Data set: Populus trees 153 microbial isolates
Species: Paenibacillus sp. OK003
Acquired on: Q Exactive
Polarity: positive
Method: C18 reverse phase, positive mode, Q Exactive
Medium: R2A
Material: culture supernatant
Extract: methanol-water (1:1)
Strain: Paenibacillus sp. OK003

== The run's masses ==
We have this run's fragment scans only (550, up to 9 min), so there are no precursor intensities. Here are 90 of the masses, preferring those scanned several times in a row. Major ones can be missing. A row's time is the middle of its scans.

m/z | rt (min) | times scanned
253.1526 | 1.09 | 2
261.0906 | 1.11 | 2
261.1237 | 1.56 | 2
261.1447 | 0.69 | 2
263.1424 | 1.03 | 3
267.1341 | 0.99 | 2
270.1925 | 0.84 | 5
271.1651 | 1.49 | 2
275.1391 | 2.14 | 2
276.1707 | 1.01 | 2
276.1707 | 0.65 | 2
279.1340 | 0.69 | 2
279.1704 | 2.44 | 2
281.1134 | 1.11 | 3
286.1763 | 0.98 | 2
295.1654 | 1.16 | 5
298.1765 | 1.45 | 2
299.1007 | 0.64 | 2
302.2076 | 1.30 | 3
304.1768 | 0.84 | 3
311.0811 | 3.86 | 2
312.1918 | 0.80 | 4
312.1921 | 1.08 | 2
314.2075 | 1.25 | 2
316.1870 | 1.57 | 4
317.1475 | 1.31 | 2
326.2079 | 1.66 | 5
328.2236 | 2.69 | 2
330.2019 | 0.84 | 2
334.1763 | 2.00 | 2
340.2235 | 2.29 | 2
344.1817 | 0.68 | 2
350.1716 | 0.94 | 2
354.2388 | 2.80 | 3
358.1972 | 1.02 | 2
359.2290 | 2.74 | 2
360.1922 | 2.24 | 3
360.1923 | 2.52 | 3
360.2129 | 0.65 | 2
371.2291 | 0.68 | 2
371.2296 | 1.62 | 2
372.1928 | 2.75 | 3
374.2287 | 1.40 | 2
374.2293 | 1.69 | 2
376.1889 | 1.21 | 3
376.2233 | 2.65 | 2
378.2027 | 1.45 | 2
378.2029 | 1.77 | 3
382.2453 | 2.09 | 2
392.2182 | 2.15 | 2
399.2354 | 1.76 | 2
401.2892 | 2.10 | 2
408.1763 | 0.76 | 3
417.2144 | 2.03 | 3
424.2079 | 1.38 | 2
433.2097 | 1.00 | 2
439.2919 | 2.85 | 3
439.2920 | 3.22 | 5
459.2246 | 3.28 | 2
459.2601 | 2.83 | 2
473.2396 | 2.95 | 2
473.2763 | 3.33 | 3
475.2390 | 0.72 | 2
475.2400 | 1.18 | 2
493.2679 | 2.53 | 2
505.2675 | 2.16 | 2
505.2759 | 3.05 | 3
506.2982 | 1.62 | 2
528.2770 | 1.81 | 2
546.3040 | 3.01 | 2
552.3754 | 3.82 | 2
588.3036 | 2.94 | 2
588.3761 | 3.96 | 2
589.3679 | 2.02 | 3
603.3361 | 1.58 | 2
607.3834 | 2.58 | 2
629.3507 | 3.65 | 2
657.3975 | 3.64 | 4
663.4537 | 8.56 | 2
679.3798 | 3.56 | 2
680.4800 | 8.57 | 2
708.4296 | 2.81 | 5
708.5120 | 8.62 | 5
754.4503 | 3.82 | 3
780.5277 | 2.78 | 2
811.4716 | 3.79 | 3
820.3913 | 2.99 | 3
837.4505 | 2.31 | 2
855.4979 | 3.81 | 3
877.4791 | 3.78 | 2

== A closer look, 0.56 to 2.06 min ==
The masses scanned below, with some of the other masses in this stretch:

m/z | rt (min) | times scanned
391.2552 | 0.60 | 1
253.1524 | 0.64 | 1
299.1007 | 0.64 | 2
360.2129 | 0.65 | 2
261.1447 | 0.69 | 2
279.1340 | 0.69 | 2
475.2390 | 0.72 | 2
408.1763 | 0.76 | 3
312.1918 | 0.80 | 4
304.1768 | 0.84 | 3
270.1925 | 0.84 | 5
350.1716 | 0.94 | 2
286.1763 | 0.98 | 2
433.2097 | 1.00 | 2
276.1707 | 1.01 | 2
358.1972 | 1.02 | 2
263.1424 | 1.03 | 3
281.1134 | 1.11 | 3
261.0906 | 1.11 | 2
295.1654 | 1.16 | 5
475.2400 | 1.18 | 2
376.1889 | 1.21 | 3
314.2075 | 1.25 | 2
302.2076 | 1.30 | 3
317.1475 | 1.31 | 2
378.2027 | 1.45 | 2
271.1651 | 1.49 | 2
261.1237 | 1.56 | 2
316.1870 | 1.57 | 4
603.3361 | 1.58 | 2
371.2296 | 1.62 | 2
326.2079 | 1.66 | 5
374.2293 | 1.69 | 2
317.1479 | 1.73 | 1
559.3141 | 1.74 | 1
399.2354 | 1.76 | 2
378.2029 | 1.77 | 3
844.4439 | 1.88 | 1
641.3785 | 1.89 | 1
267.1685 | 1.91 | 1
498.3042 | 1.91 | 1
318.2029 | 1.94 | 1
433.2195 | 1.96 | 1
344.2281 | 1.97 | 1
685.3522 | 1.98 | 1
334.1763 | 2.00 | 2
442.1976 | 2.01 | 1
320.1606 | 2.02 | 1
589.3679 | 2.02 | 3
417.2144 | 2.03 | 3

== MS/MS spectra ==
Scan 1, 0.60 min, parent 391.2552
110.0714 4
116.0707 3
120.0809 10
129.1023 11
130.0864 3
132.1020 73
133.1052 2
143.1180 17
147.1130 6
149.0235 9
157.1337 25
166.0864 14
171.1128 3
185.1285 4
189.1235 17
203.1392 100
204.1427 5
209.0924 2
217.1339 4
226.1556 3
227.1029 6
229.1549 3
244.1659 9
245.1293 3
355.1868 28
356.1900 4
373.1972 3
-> Ranked ion formulas (unconfirmed): C17H35N4O6+, score 0.42. Fragments with one fitting formula: 157.1337 C8H17N2O+, 147.1130 C6H15N2O2+, 143.1180 C7H15N2O+, 132.1020 C6H14NO2+, 120.0809 C8H10N+.

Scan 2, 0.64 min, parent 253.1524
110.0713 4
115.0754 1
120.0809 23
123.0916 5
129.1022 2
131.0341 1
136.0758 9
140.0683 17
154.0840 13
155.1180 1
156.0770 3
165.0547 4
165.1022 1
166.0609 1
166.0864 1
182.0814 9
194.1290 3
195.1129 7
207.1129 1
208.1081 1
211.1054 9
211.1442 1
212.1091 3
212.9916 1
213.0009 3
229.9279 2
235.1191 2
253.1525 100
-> Ion formula probably C11H22N2NaO3+. (p = 0.60). Class: Carboxylic acids and derivatives.
Peak formulas, by exact mass: 253.1525 = C11H22N2NaO3+ (precursor); 211.1442 = C11H19N2O2+; 211.1054 = C8H16N2NaO3+ (C3H6 lost); 166.0864 = C9H12NO2+; 165.1022 = C9H13N2O+; 155.1180 = C8H15N2O+ (C3H7NaO2 lost); 154.0840 = C6H13NNaO2+ (C5H9NO lost); 140.0683 = C5H11NNaO2+; 136.0758 = C8H10NO+; 123.0916 = C7H11N2+; 120.0809 = C8H10N+; 115.0754 = C6H11O2+

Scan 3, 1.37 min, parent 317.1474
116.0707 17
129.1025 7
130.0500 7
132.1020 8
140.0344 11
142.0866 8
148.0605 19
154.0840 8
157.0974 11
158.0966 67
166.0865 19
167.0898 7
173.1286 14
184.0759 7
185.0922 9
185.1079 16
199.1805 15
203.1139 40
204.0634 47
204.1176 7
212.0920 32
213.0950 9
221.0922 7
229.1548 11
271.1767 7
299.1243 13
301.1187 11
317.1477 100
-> [M+Na]+ of C15H22N2O4; probably H-Tyr-Leu-OH, CC(C)CC(NC(=O)C(N)Cc1ccc(O)cc1)C(=O)O or a near isomer. (p = 0.76). Class: Carboxylic acids and derivatives.
Peak formulas, by exact mass: 317.1477 = C15H22N2NaO4+ (precursor); 229.1548 = C11H21N2O3+ (C4HNaO lost); 221.0922 = C11H13N2O3+ (C4H9NaO lost); 212.0920 = C10H14NO4+; 204.0634 = C9H11NNaO3+; 185.1079 = C12H13N2+; 185.0922 = C8H13N2O3+; 184.0759 = C12H10NO+; 173.1286 = C8H17N2O2+; 166.0865 = C9H12NO2+; 158.0966 = C11H12N+; 157.0974 = C7H13N2O2+; 154.0840 = C6H13NNaO2+; 148.0605 = C5H10NO4+; 142.0866 = C7H12NO2+; 140.0344 = C6H6NO3+; 132.1020 = C6H14NO2+; 130.0500 = C5H8NO3+; 116.0707 = C5H10NO2+

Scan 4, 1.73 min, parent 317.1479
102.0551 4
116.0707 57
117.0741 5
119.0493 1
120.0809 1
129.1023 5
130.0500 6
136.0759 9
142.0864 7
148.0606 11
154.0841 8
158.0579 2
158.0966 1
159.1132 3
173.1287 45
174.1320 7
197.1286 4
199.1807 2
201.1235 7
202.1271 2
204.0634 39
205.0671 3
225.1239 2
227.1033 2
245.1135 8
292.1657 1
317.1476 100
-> Fragments with one fitting formula: 173.1287 C8H17N2O2+, 148.0606 C5H10NO4+, 142.0864 C7H12NO2+, 136.0759 C8H10NO+, 130.0500 C5H8NO3+, 116.0707 C5H10NO2+, 102.0551 C4H8NO2+. Possible markers: 136.0759 (tyrosine immonium).

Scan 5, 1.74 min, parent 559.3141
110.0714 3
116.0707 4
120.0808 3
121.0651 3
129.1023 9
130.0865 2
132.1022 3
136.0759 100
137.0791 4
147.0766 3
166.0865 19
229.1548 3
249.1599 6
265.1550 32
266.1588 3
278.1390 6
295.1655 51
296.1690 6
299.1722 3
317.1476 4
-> Fragments with one fitting formula: 136.0759 C8H10NO+. Possible markers: 136.0759 (tyrosine immonium).

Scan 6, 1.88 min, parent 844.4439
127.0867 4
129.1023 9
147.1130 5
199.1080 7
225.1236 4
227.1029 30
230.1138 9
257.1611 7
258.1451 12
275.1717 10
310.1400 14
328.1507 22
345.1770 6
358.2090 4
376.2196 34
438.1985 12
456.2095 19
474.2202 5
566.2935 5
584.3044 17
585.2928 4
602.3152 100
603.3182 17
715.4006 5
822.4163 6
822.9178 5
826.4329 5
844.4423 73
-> Ion formula probably C36H62N9O14+. (p = 0.68).
Peak formulas, by exact mass: 844.4423 = C36H62N9O14+ (precursor); 826.4329 = C36H60N9O13+ (H2O lost); 310.1400 = C14H20N3O5+; 275.1717 = C11H23N4O4+; 258.1451 = C11H20N3O4+; 257.1611 = C11H21N4O3+; 230.1138 = C9H16N3O4+; 227.1029 = C10H15N2O4+; 225.1236 = C11H17N2O3+; 199.1080 = C9H15N2O3+; 147.1130 = C6H15N2O2+; 127.0867 = C6H11N2O+

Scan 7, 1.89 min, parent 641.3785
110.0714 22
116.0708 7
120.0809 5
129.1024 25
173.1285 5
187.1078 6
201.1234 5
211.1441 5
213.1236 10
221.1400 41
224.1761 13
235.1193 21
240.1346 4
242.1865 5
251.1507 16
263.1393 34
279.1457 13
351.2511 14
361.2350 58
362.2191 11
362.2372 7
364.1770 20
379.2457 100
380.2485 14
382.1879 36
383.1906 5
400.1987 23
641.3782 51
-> C32H49N8O6+; most likely C32H48N8O6 as [M+H]+. No structure assigned. (p = 0.90). Class: Polypeptides.
Possible structures for C32H48N8O6 [M+H]+ (probability): CCC(C)C(NC(=O)C(N)CCCCN)C(=O)NC(Cc1cnc[nH]1)C(=O)N1CCCC1C(=O)NC(Cc1ccccc1)C(=O)O, p=21%; not listed, p=79%
Peak formulas, by exact mass: 641.3782 = C32H49N8O6+ (precursor); 400.1987 = C20H26N5O4+; 382.1879 = C20H24N5O3+; 379.2457 = C18H31N6O3+; 362.2191 = C18H28N5O3+; 351.2511 = C17H31N6O2+; 279.1457 = C13H19N4O3+; 263.1393 = C14H19N2O3+; 251.1507 = C12H19N4O2+; 242.1865 = C12H24N3O2+; 240.1346 = C11H18N3O3+; 235.1193 = C11H15N4O2+; 224.1761 = C12H22N3O+; 213.1236 = C10H17N2O3+; 211.1441 = C11H19N2O2+; 201.1234 = C9H17N2O3+; 187.1078 = C8H15N2O3+; 173.1285 = C8H17N2O2+; 120.0809 = C8H10N+; 116.0708 = C5H10NO2+; 110.0714 = C5H8N3+

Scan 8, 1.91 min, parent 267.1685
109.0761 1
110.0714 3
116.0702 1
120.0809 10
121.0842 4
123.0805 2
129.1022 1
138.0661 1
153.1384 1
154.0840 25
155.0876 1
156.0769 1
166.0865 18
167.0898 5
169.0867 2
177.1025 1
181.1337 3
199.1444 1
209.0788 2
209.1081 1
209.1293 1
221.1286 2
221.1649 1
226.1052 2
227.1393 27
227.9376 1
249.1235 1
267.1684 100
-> Fragments with one fitting formula: 123.0805 C8H11O+, 120.0809 C8H10N+, 109.0761 C6H9N2+. Possible markers: 120.0809 (phenylalanine immonium).

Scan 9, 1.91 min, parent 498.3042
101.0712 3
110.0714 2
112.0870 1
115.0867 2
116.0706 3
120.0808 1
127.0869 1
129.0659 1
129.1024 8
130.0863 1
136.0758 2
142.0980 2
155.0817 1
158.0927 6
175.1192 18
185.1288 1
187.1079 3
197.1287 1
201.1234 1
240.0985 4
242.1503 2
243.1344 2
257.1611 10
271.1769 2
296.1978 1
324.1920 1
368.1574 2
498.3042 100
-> Fragments with one fitting formula: 158.0927 C6H12N3O2+, 155.0817 C7H11N2O2+, 136.0758 C8H10NO+, 130.0863 C6H12NO2+, 129.0659 C5H9N2O2+, 127.0869 C6H11N2O+, 120.0808 C8H10N+, 116.0706 C5H10NO2+, 115.0867 C5H11N2O+, 112.0870 C5H10N3+, 110.0714 C5H8N3+, 101.0712 C4H9N2O+.

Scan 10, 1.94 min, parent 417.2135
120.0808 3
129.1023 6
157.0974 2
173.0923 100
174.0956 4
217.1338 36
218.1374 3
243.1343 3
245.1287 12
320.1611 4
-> [M+H]+ of C21H28N4O5; a weak lead is O=C(O)CNC(=O)C1CCCN1C(=O)C(Cc1ccccc1)NC(=O)C1CCCN1 or something close to it. (p = 0.52).
Possible structures for C21H28N4O5 [M+H]+ (probability): O=C(O)CNC(=O)C1CCCN1C(=O)C(Cc1ccccc1)NC(=O)C1CCCN1, p=32%; not listed, p=68%
Peak formulas, by exact mass: 320.1611 = C16H22N3O4+ (C5H7NO lost); 245.1287 = C14H17N2O2+; 217.1338 = C13H17N2O+; 173.0923 = C7H13N2O3+

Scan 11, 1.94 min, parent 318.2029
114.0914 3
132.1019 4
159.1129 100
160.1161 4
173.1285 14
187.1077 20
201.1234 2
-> C14H28N3O5+; most likely C14H27N3O5 as [M+H]+. No structure assigned. (p = 1.00). Class: Carboxylic acids and derivatives.
Possible structures for C14H27N3O5 [M+H]+ (probability): Ser-Val-Leu, CC(C)CC(NC(=O)C(NC(=O)C(N)CO)C(C)C)C(=O)O, p=25%; Ser-Val-Ile, CCC(C)C(NC(=O)C(NC(=O)C(N)CO)C(C)C)C(=O)O, p=12%; not listed, p=63%
Peak formulas, by exact mass: 187.1077 = C8H15N2O3+; 173.1285 = C8H17N2O2+; 159.1129 = C7H15N2O2+; 132.1019 = C6H14NO2+

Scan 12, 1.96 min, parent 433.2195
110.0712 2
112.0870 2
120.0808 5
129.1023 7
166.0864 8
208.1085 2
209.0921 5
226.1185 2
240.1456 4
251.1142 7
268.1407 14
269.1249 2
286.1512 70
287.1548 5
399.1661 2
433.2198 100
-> C20H29N6O5+; most likely C20H28N6O5 as [M+H]+. No structure assigned. (p = 0.87). Class: Polypeptides.
Peak formulas, by exact mass: 433.2198 = C20H29N6O5+ (precursor); 286.1512 = C11H20N5O4+; 268.1407 = C11H18N5O3+; 251.1142 = C11H15N4O3+; 240.1456 = C10H18N5O2+; 209.0921 = C10H13N2O3+; 166.0864 = C9H12NO2+; 120.0808 = C8H10N+

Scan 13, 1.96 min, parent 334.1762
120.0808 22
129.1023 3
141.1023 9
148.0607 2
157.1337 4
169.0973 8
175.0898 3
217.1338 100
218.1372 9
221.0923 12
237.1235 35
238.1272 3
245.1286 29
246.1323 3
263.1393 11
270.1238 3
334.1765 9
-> [M+H]+ of C17H23N3O4; a weak lead is Pro-Phe-Ala, CC(NC(=O)C(Cc1ccccc1)NC(=O)C1CCCN1)C(=O)O or something close to it. (p = 0.52). Class: Polypeptides.
Possible structures for C17H23N3O4 [M+H]+ (probability): Pro-Phe-Ala, CC(NC(=O)C(Cc1ccccc1)NC(=O)C1CCCN1)C(=O)O, p=34%; not listed, p=66%
Peak formulas, by exact mass: 334.1765 = C17H24N3O4+ (precursor); 263.1393 = C14H19N2O3+ (C3H5NO lost); 245.1286 = C14H17N2O2+ (C3H7NO2 lost); 237.1235 = C12H17N2O3+ (C5H7NO lost); 221.0923 = C11H13N2O3+; 217.1338 = C13H17N2O+; 169.0973 = C8H13N2O2+; 141.1023 = C7H13N2O+; 120.0808 = C8H10N+

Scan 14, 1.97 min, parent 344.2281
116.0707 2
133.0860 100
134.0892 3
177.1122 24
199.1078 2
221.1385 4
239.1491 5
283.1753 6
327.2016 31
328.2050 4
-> [M+NH4]+ of C14H30O8, probably heptaethylene glycol, OCCOCCOCCOCCOCCOCCOCCO. (p = 0.80). Class: Organooxygen compounds.
Possible structures for C14H30O8 [M+NH4]+ (probability): heptaethylene glycol, OCCOCCOCCOCCOCCOCCOCCO, p=80%; not listed, p=20%
Peak formulas, by exact mass: 327.2016 = C14H31O8+ (NH3 lost); 283.1753 = C12H27O7+ (*OCCOCCOCCOCCOCCOCCO); 239.1491 = C10H23O6+ (*OCCOCCOCCOCCOCCO); 177.1122 = C8H17O4+ (*CCOCCOCCOCCO); 133.0860 = C6H13O3+ (*CCOCCOCCO)

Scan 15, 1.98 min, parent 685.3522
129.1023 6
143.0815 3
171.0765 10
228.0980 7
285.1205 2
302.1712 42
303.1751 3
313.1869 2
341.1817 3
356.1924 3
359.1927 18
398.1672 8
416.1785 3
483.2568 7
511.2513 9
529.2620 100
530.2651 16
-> Fragments with one fitting formula: 171.0765 C7H11N2O3+.

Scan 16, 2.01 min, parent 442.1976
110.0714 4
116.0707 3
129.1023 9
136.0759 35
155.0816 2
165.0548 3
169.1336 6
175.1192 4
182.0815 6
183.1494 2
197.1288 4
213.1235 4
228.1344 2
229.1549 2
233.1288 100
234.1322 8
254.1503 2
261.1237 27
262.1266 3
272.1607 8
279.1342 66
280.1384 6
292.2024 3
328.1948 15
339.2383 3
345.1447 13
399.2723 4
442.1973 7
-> [M+H]+ of C23H27N3O6; a weak lead is Pro-Tyr-Tyr, O=C(O)C(Cc1ccc(O)cc1)NC(=O)C(Cc1ccc(O)cc1)NC(=O)C1CCCN1 or something close to it. (p = 0.52). Class: Polypeptides.
Possible structures for C23H27N3O6 [M+H]+ (probability): Pro-Tyr-Tyr, O=C(O)C(Cc1ccc(O)cc1)NC(=O)C(Cc1ccc(O)cc1)NC(=O)C1CCCN1, p=38%; not listed, p=62%
Peak formulas, by exact mass: 442.1973 = C23H28N3O6+ (precursor); 345.1447 = C18H21N2O5+ (C5H7NO lost); 279.1342 = C14H19N2O4+; 272.1607 = C12H22N3O4+; 261.1237 = C14H17N2O3+; 233.1288 = C13H17N2O2+; 197.1288 = C10H17N2O2+; 182.0815 = C9H12NO3+; 169.1336 = C9H17N2O+; 136.0759 = C8H10NO+

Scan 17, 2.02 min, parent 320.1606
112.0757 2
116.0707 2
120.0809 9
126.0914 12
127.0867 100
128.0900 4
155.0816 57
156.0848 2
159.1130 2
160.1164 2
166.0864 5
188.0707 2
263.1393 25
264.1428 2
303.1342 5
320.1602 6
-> [M+H]+ of C16H21N3O4; probably Gly-Pro-Phe, NCC(=O)N1CCCC1C(=O)NC(Cc1ccccc1)C(=O)O or a near isomer. (p = 0.74). Class: Polypeptides.
Peak formulas, by exact mass: 320.1602 = C16H22N3O4+ (precursor); 303.1342 = C16H19N2O4+ (NH3 lost); 263.1393 = C14H19N2O3+ (C2H3NO lost); 166.0864 = C9H12NO2+; 155.0816 = C7H11N2O2+; 127.0867 = C6H11N2O+; 126.0914 = C7H12NO+; 120.0809 = C8H10N+

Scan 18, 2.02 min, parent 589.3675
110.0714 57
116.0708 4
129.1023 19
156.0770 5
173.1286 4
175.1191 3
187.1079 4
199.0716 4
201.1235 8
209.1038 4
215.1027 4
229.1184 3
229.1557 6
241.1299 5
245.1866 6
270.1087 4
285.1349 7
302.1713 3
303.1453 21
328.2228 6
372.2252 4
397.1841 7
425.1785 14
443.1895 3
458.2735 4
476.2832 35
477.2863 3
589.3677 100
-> C25H49N8O8+; most likely C25H48N8O8 as [M+H]+. No structure assigned. (p = 0.85).
Peak formulas, by exact mass: 589.3677 = C25H49N8O8+ (precursor); 476.2832 = C19H38N7O7+; 397.1841 = C18H27N3O7+•; 372.2252 = C16H30N5O5+; 328.2228 = C16H30N3O4+; 302.1713 = C13H24N3O5+; 285.1349 = C15H17N4O2+; 270.1087 = C11H16N3O5+; 245.1866 = C12H25N2O3+; 241.1299 = C10H17N4O3+; 229.1557 = C11H21N2O3+; 229.1184 = C10H17N2O4+; 215.1027 = C9H15N2O4+; 209.1038 = C9H13N4O2+; 201.1235 = C9H17N2O3+; 199.0716 = C8H11N2O4+; 187.1079 = C8H15N2O3+; 175.1191 = C6H15N4O2+; 173.1286 = C8H17N2O2+; 156.0770 = C6H10N3O2+; 116.0708 = C5H10NO2+; 110.0714 = C5H8N3+

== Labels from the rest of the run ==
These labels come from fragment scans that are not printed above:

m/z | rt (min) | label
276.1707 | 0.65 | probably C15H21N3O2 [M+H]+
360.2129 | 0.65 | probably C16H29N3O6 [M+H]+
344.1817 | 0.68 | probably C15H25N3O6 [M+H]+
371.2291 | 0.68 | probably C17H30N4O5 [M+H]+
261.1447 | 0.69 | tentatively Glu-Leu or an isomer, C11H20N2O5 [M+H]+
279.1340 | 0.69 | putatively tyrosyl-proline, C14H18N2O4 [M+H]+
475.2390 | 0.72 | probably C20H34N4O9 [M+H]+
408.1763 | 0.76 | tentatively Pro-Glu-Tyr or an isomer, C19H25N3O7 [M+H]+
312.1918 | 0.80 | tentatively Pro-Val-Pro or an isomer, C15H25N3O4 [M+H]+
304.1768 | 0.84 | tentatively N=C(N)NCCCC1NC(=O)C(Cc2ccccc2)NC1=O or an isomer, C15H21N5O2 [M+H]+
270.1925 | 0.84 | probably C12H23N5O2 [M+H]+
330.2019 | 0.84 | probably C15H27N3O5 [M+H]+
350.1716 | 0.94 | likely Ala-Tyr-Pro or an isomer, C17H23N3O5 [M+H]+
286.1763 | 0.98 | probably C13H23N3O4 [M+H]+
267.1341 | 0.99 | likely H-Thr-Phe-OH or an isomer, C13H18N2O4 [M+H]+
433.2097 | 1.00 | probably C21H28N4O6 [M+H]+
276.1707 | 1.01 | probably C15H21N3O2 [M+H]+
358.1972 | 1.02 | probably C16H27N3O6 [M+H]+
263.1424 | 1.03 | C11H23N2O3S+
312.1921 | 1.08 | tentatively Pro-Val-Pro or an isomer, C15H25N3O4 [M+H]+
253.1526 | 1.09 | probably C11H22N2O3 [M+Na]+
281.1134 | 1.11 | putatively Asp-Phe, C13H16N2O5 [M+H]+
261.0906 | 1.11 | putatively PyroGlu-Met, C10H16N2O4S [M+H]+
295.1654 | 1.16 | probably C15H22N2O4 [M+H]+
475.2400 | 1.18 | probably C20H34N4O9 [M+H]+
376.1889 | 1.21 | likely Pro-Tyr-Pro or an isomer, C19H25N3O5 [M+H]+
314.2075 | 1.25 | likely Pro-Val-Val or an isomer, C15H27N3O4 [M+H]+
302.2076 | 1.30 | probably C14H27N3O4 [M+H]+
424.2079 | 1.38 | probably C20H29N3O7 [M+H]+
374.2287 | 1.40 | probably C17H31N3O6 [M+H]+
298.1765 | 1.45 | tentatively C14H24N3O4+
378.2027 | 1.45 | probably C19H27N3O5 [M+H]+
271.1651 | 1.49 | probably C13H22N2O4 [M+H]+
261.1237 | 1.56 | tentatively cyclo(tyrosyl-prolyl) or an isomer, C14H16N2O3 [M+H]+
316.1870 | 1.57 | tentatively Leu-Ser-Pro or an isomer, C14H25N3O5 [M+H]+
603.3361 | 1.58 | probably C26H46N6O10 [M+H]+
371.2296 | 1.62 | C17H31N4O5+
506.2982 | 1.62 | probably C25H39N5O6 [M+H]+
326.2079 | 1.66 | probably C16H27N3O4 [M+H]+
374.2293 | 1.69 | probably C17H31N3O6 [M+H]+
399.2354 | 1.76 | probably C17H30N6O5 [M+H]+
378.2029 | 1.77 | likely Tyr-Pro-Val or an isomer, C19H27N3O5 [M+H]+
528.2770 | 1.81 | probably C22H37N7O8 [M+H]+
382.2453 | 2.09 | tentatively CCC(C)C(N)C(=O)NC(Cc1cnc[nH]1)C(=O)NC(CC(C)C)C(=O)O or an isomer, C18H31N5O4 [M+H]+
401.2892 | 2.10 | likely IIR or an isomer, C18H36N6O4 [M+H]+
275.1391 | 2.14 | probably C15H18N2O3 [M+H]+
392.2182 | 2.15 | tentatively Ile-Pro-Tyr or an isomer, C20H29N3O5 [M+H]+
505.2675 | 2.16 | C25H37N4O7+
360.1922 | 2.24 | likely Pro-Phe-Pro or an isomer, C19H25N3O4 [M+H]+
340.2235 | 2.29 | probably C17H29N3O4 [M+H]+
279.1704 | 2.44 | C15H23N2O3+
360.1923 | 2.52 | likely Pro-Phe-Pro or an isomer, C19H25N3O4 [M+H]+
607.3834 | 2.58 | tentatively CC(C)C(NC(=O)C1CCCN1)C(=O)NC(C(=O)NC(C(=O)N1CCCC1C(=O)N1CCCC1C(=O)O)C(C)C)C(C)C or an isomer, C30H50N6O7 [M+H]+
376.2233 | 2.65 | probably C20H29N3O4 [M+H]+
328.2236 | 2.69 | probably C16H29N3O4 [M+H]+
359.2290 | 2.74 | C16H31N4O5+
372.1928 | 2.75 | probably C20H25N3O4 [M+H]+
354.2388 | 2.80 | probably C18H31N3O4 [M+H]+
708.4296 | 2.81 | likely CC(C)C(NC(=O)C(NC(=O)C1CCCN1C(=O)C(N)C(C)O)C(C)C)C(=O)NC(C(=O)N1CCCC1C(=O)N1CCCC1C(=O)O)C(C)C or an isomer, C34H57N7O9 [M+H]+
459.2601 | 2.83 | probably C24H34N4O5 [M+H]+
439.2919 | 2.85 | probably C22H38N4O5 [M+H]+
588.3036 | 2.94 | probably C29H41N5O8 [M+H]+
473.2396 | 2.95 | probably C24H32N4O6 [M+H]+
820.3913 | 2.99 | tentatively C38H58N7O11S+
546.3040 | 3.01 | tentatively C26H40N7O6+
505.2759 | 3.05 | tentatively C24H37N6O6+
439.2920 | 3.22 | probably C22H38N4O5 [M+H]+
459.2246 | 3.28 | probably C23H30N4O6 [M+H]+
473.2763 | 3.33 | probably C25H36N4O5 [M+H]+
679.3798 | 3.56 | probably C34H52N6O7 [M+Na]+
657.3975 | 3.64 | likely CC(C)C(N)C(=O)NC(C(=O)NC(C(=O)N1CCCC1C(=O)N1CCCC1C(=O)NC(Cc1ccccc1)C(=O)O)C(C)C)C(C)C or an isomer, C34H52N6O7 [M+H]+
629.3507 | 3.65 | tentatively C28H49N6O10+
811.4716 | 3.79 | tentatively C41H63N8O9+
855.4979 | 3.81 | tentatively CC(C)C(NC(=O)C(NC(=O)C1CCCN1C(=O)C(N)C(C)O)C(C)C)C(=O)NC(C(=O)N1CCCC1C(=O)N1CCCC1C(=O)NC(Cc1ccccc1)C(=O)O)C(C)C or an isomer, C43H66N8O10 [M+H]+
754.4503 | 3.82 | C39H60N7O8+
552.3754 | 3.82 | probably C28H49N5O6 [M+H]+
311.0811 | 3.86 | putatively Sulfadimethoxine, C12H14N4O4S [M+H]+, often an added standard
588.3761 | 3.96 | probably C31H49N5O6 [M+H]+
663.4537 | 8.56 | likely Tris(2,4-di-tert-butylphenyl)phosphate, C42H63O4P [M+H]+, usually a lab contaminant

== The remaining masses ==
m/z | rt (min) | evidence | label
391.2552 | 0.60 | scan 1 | unlabelled
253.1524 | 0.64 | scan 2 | tentatively C11H22N2NaO3+
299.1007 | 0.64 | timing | probably [M+K]+ of the molecule that gives 261.1447 (tentatively Glu-Leu or an isomer)
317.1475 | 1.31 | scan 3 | likely H-Tyr-Leu-OH or an isomer, C15H22N2O4 [M+Na]+
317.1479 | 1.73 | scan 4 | unlabelled
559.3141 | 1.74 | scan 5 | unlabelled
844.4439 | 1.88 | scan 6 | tentatively C36H62N9O14+
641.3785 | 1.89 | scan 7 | probably C32H48N8O6 [M+H]+
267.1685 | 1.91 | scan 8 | unlabelled
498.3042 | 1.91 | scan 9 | unlabelled
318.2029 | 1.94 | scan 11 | probably C14H27N3O5 [M+H]+
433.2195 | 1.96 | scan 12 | probably C20H28N6O5 [M+H]+
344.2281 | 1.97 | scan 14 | likely heptaethylene glycol, C14H30O8 [M+NH4]+, usually a lab contaminant
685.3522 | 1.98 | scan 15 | unlabelled
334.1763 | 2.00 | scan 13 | tentatively Pro-Phe-Ala or an isomer, C17H23N3O4 [M+H]+
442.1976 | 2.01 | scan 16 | tentatively Pro-Tyr-Tyr or an isomer, C23H27N3O6 [M+H]+
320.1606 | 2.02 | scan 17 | likely Gly-Pro-Phe or an isomer, C16H21N3O4 [M+H]+
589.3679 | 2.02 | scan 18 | probably C25H48N8O8 [M+H]+
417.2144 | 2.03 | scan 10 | tentatively O=C(O)CNC(=O)C1CCCN1C(=O)C(Cc1ccccc1)NC(=O)C1CCCN1 or an isomer, C21H28N4O5 [M+H]+
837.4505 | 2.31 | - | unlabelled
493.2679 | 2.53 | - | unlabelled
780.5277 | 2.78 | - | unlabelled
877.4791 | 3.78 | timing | probably [M+Na]+ of the molecule that gives 855.4979 (C43H66N8O10)
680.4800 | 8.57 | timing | probably [M+NH4]+ of the molecule that gives 663.4537 (likely Tris(2,4-di-tert-butylphenyl)phosphate), usually a lab contaminant
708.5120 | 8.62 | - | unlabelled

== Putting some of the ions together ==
- At 0.69 min, 2 masses probably come from one molecule, tentatively Glu-Leu or an isomer (C11H20N2O5): 261.1447 [M+H]+ and 299.1007 [M+K]+.
- At 3.81 min, 2 masses probably come from one molecule, tentatively CC(C)C(NC(=O)C(NC(=O)C1CCCN1C(=O)C(N)C(C)O)C(C)C)C(=O)NC(C(=O)N1CCCC1C(=O)N1CCCC1C(=O)NC(Cc1ccccc1)C(=O)O)C(C)C or an isomer (C43H66N8O10): 855.4979 [M+H]+ and 877.4791 [M+Na]+.
- At 8.56 min, 2 masses probably come from one molecule, likely Tris(2,4-di-tert-butylphenyl)phosphate (C42H63O4P), usually a lab contaminant: 663.4537 [M+H]+ and 680.4800 [M+NH4]+.